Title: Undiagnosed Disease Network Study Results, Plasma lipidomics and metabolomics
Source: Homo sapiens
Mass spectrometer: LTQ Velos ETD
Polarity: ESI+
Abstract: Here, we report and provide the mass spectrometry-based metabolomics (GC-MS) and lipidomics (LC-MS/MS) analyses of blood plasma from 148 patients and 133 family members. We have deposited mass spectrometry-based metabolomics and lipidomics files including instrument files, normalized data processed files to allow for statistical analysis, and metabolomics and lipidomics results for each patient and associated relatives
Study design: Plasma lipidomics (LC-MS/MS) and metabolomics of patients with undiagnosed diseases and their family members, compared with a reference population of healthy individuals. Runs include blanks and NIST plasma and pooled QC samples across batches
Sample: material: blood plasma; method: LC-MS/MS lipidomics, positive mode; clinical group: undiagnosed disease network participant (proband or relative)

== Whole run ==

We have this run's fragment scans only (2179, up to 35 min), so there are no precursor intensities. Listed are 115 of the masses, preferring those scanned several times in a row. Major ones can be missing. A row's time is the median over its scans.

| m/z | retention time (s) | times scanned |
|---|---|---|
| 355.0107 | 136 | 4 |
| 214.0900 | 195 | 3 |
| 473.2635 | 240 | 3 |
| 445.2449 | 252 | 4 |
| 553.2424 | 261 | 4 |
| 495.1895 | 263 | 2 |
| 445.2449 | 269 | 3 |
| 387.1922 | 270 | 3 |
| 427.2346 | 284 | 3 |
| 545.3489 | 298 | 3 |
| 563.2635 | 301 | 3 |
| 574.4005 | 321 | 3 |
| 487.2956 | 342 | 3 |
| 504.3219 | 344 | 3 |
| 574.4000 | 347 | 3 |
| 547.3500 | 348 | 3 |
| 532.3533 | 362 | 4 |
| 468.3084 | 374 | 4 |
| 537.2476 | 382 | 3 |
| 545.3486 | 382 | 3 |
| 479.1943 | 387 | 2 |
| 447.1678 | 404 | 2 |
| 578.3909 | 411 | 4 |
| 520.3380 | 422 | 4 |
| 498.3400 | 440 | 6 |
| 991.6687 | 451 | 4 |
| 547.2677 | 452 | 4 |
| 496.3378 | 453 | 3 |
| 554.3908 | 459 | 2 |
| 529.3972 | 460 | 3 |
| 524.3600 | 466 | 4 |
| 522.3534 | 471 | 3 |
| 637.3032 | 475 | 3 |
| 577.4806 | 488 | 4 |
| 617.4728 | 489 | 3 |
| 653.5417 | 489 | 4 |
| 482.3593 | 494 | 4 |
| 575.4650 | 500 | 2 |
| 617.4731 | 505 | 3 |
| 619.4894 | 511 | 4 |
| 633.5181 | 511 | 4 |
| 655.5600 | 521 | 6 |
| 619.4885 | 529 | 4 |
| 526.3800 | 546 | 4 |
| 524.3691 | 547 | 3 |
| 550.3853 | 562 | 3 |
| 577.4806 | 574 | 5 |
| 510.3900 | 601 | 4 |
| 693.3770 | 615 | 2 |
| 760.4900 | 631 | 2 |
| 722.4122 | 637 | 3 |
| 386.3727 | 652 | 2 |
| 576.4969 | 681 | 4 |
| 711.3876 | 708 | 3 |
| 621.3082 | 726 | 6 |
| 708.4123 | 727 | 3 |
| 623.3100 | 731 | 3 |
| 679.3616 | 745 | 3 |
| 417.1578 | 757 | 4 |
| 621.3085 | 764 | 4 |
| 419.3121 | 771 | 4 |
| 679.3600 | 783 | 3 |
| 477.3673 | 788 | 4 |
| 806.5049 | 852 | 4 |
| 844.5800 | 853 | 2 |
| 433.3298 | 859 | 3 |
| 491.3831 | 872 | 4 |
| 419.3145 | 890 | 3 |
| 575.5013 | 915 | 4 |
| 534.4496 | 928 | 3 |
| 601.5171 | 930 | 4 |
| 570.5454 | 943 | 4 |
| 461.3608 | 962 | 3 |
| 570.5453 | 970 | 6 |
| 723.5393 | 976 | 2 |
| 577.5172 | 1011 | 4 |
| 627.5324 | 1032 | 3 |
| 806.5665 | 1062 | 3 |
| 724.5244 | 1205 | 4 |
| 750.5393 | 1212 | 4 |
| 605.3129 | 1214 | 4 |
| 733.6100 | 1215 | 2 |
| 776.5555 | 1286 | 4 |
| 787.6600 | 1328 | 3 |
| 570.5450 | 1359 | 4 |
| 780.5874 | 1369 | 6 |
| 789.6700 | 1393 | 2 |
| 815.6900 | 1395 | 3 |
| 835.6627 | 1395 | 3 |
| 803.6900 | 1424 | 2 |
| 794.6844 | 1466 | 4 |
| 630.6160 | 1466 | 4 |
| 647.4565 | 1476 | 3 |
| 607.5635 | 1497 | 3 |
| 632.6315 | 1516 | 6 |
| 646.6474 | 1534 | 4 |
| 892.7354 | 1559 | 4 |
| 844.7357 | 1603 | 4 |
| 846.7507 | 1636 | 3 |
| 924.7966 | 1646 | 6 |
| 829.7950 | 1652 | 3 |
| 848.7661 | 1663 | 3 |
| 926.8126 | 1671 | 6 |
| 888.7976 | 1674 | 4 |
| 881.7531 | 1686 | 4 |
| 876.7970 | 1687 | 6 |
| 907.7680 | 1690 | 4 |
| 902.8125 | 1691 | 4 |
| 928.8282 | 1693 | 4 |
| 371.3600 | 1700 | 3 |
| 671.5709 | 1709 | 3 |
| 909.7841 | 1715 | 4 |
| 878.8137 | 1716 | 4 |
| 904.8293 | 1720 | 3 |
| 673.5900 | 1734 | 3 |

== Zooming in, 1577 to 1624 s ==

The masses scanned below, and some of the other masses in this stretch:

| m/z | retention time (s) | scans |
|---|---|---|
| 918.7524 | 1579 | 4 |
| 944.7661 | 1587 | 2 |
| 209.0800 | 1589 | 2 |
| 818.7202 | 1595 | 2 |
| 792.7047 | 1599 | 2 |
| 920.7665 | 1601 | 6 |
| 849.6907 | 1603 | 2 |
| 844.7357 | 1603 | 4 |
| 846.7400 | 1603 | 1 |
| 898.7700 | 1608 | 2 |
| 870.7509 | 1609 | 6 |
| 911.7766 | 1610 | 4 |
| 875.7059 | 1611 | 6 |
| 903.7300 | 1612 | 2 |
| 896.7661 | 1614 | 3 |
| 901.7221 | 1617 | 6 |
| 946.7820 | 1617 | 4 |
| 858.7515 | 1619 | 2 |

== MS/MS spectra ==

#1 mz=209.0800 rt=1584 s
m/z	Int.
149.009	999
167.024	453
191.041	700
Tentative composition C11H13O4+. A better scan would help confirm this. Some main peaks are unassigned, so the spectrum may be mixed.

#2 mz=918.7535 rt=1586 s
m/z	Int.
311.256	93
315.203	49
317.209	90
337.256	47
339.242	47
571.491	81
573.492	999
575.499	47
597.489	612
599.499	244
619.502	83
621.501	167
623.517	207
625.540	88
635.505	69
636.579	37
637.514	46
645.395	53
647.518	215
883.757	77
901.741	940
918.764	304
Tentative composition C59H100NO6+.

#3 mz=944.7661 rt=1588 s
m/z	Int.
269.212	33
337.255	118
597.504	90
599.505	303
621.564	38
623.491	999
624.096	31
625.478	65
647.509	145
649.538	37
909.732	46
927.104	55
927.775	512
Ion formula C61H102NO6+; adduct and structure open. Estimated probability 0.97. Likely class: Glycerolipids.
Assigned peaks: 599.505: C42H65NO+•; 623.491: C40H65NO4+•; 647.509: C39H69NO6+•; 909.732: C61H97O5+

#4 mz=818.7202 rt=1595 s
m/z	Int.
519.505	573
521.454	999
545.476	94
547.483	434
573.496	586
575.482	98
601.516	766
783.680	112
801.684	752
Ion formula C51H96NO6+; adduct and structure open. Estimated probability 0.98. Likely class: Glycerolipids.
Assigned peaks: 521.454: C33H61O4+; 545.476: C32H65O6+; 601.516: C39H69O4+

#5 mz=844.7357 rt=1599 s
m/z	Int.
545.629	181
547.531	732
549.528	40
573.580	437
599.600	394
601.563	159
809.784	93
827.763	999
Tentative composition C53H98NO6+.

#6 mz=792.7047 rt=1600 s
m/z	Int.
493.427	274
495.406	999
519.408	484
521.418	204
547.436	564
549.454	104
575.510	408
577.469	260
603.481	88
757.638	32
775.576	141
Ion formula C49H94NO6+; adduct and structure open. A better scan would help confirm this.

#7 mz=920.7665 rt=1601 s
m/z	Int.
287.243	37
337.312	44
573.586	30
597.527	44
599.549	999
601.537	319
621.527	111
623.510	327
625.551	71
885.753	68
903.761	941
Tentative composition C59H102NO6+. Estimated probability 0.75.
Assigned peaks: 601.537: C36H73O6+; 623.510: C37H69NO6+•

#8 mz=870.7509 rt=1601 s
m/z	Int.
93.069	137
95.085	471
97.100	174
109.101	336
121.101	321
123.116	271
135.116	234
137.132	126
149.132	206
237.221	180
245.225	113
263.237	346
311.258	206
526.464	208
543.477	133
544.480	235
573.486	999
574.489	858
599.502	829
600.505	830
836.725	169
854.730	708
Level 3: TG 52:5 | C55H96O6 | [M+NH4]+.
Assigned peaks: 93.069: C7H9+; 95.085: C7H11+; 97.100: C7H13+; 109.101: C8H13+; 121.101: C9H13+; 123.116: C9H15+; 135.116: C10H15+; 137.132: C10H17+; 149.132: C11H17+; 237.221: C16H29O+; 245.225: C18H29+; 263.237: C18H31O+; 311.258: C19H35O3+; 543.477: C36H63O3+; 573.486: C37H65O4+; 599.502: C39H67O4+; 836.725: C55H96O5+•; 854.730: C55H98O6+•

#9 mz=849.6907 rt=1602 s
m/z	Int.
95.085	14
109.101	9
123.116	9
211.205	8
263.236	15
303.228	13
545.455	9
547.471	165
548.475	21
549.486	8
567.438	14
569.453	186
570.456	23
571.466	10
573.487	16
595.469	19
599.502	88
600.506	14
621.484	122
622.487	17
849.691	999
Tentative composition C53H94NaO6+.
Assigned peaks: 95.085: C7H11+; 109.101: C8H13+; 123.116: C9H15+; 211.205: C14H27O+; 263.236: C18H31O+; 303.228: C18H32NaO2+; 545.455: C35H61O4+; 547.471: C35H63O4+; 571.466: C35H64NaO4+; 573.487: C37H65O4+; 621.484: C39H66NaO4+; 849.691: C53H94NaO6+ precursor

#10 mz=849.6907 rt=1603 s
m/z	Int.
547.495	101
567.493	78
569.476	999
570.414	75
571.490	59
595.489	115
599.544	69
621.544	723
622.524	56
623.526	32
Tentative composition C53H94NaO6+.
Assigned peaks: 567.493: C33H68NaO5+; 569.476: C34H65O6+; 571.490: C34H67O6+; 595.489: C34H68NaO6+

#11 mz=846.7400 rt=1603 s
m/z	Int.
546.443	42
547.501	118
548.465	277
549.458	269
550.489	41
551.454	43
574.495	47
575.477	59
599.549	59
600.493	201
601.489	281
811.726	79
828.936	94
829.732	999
Tentative composition C53H98NO6+. The selected precursor is its M+2 isotope peak.

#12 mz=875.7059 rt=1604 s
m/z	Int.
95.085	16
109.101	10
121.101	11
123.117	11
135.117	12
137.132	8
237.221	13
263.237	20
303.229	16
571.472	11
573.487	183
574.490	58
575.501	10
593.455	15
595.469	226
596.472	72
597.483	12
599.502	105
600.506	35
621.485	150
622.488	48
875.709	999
Elutes with scan 8, and together they fit one molecule, C55H96O6, as [M+NH4]+ there and [M+Na]+ here. So this ion is probably C55H96NaO6+.
Assigned peaks: 95.085: C7H11+; 109.101: C8H13+; 121.101: C9H13+; 123.117: C9H15+; 135.117: C10H15+; 237.221: C16H29O+; 263.237: C18H31O+; 303.229: C18H32NaO2+; 571.472: C37H63O4+; 573.487: C37H65O4+; 593.455: C39H61O4+; 597.483: C37H66NaO4+; 599.502: C39H67O4+; 875.709: C55H96NaO6+ precursor

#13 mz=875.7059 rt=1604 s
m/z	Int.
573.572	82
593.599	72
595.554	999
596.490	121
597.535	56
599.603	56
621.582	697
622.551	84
Comes out with scan 8, and together they fit one molecule, C55H96O6, as [M+NH4]+ there and [M+Na]+ here. That would make the ion C55H96NaO6+.

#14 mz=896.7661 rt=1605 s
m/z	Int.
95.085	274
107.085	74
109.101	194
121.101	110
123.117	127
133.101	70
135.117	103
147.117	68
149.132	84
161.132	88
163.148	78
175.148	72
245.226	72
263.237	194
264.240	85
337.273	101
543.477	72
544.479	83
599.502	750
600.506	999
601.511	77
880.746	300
triacylglycerol; TG 54:6; C57H98O6; [M+NH4]+. Sum composition; the individual chains are not resolved.
Assigned peaks: 95.085: C7H11+; 107.085: C8H11+; 109.101: C8H13+; 121.101: C9H13+; 123.117: C9H15+; 133.101: C10H13+; 135.117: C10H15+; 147.117: C11H15+; 149.132: C11H17+; 161.132: C12H17+; 163.148: C12H19+; 175.148: C13H19+; 245.226: C18H29+; 263.237: C18H31O+; 337.273: C21H37O3+; 543.477: C36H63O3+; 599.502: C39H67O4+; 880.746: C57H100O6+•

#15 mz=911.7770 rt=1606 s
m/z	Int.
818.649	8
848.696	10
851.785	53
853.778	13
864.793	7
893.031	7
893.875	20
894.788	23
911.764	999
Tentative composition C57H103N2O6+. This ion alone may not settle the call.

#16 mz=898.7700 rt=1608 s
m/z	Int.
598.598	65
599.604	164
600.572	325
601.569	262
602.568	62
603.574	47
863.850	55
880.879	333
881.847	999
Tentative composition C57H102NO6+. The selected precursor is its M+2 isotope peak.

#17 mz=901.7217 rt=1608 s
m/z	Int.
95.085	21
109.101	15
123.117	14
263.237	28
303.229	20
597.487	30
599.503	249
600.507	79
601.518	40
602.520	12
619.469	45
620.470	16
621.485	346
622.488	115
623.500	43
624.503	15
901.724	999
Elutes with scan 14, and together they fit one molecule, C57H98O6, as [M+NH4]+ there and [M+Na]+ here. The ion is then C57H98NaO6+.
Assigned peaks: 95.085: C7H11+; 109.101: C8H13+; 263.237: C18H31O+; 303.229: C18H32NaO2+; 597.487: C39H65O4+; 599.503: C39H67O4+; 601.518: C39H69O4+; 901.724: C57H98NaO6+ precursor

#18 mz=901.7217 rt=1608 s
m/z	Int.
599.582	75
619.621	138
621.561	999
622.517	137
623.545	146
Comes out with scan 14, and the two masses fit one molecule, C57H98O6, as [M+NH4]+ there and [M+Na]+ here. So this ion is probably C57H98NaO6+.
Assigned peaks: 621.561: C43H73O2+; 622.517: C38H70O6+•

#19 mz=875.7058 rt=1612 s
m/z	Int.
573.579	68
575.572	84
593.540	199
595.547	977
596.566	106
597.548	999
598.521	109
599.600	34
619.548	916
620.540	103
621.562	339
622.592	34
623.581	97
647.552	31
Comes out with scan 8, and together they fit one molecule, C55H96O6, as [M+NH4]+ there and [M+Na]+ here. That would make the ion C55H96NaO6+.

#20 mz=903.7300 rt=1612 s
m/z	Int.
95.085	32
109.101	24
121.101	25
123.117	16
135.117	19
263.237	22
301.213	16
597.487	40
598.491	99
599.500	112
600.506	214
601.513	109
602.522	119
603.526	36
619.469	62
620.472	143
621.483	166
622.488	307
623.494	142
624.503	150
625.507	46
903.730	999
Small ions: 135.117 C10H15+, 123.117 C9H15+, 121.101 C9H13+, 109.101 C8H13+, 95.085 C7H11+. Formula: undetermined. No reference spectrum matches.

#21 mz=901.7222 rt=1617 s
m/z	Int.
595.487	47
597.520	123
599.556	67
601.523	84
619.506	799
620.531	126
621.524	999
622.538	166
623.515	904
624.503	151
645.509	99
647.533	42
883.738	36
This mass peaks at the same time as that of scan 14, and the two masses fit one molecule, C57H98O6, as [M+NH4]+ there and [M+Na]+ here. So this ion is probably C57H98NaO6+.
Assigned peaks: 595.487: C34H68NaO6+; 597.520: C38H70NaO3+; 621.524: C42H69O3+; 623.515: C43H68NaO+; 645.509: C40H69O6+; 647.533: C42H72NaO3+

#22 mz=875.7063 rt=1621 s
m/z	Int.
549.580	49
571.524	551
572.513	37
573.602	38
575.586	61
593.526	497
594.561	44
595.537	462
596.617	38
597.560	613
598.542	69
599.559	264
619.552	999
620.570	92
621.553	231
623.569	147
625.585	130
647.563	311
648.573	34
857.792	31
This mass peaks at the same time as that of scan 8, and the two masses fit one molecule, C55H96O6, as [M+NH4]+ there and [M+Na]+ here. So this ion is probably C55H96NaO6+.

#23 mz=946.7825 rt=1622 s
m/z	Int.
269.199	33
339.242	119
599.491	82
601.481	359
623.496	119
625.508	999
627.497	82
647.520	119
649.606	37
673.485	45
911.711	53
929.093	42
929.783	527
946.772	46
Ion formula C61H104NO6+; adduct and structure open.

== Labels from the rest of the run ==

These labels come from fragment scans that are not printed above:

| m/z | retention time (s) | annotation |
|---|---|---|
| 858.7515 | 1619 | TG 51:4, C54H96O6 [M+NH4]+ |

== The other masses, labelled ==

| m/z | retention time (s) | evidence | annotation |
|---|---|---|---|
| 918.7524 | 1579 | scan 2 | tentatively C59H100NO6+ |
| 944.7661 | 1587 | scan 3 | C61H102NO6+ |
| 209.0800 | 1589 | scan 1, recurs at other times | tentatively C11H13O4+ (the spectrum may be mixed) (perhaps background, or a peak's tail) |
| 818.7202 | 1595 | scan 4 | C51H96NO6+ |
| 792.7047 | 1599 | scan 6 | probably C49H94NO6+ |
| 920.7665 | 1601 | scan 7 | tentatively C59H102NO6+ |
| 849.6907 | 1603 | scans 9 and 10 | tentatively C53H94NaO6+ |
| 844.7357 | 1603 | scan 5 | tentatively C53H98NO6+ |
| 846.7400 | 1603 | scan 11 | perhaps an isotope peak of C53H98NO6+ |
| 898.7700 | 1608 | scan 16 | perhaps an isotope peak of C57H102NO6+ |
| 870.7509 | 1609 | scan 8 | TG 52:5, C55H96O6 [M+NH4]+ |
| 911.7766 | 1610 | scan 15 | tentatively C57H103N2O6+ |
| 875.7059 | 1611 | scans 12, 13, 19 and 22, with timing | probably [M+Na]+ of the molecule that gives 870.7509 (TG 52:5) |
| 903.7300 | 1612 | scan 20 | unlabelled |
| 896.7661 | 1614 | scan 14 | TG 54:6, C57H98O6 [M+NH4]+ |
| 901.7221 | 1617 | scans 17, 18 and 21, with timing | probably [M+Na]+ of the molecule that gives 896.7661 (TG 54:6) |
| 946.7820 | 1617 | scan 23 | probably C61H104NO6+ |

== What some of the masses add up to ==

- At 1609 s, 2 masses probably come from one molecule, TG 52:5 (C55H96O6): 870.7509 [M+NH4]+ and 875.7059 [M+Na]+.
- At 1614 s, 2 masses probably come from one molecule, TG 54:6 (C57H98O6): 896.7661 [M+NH4]+ and 901.7221 [M+Na]+.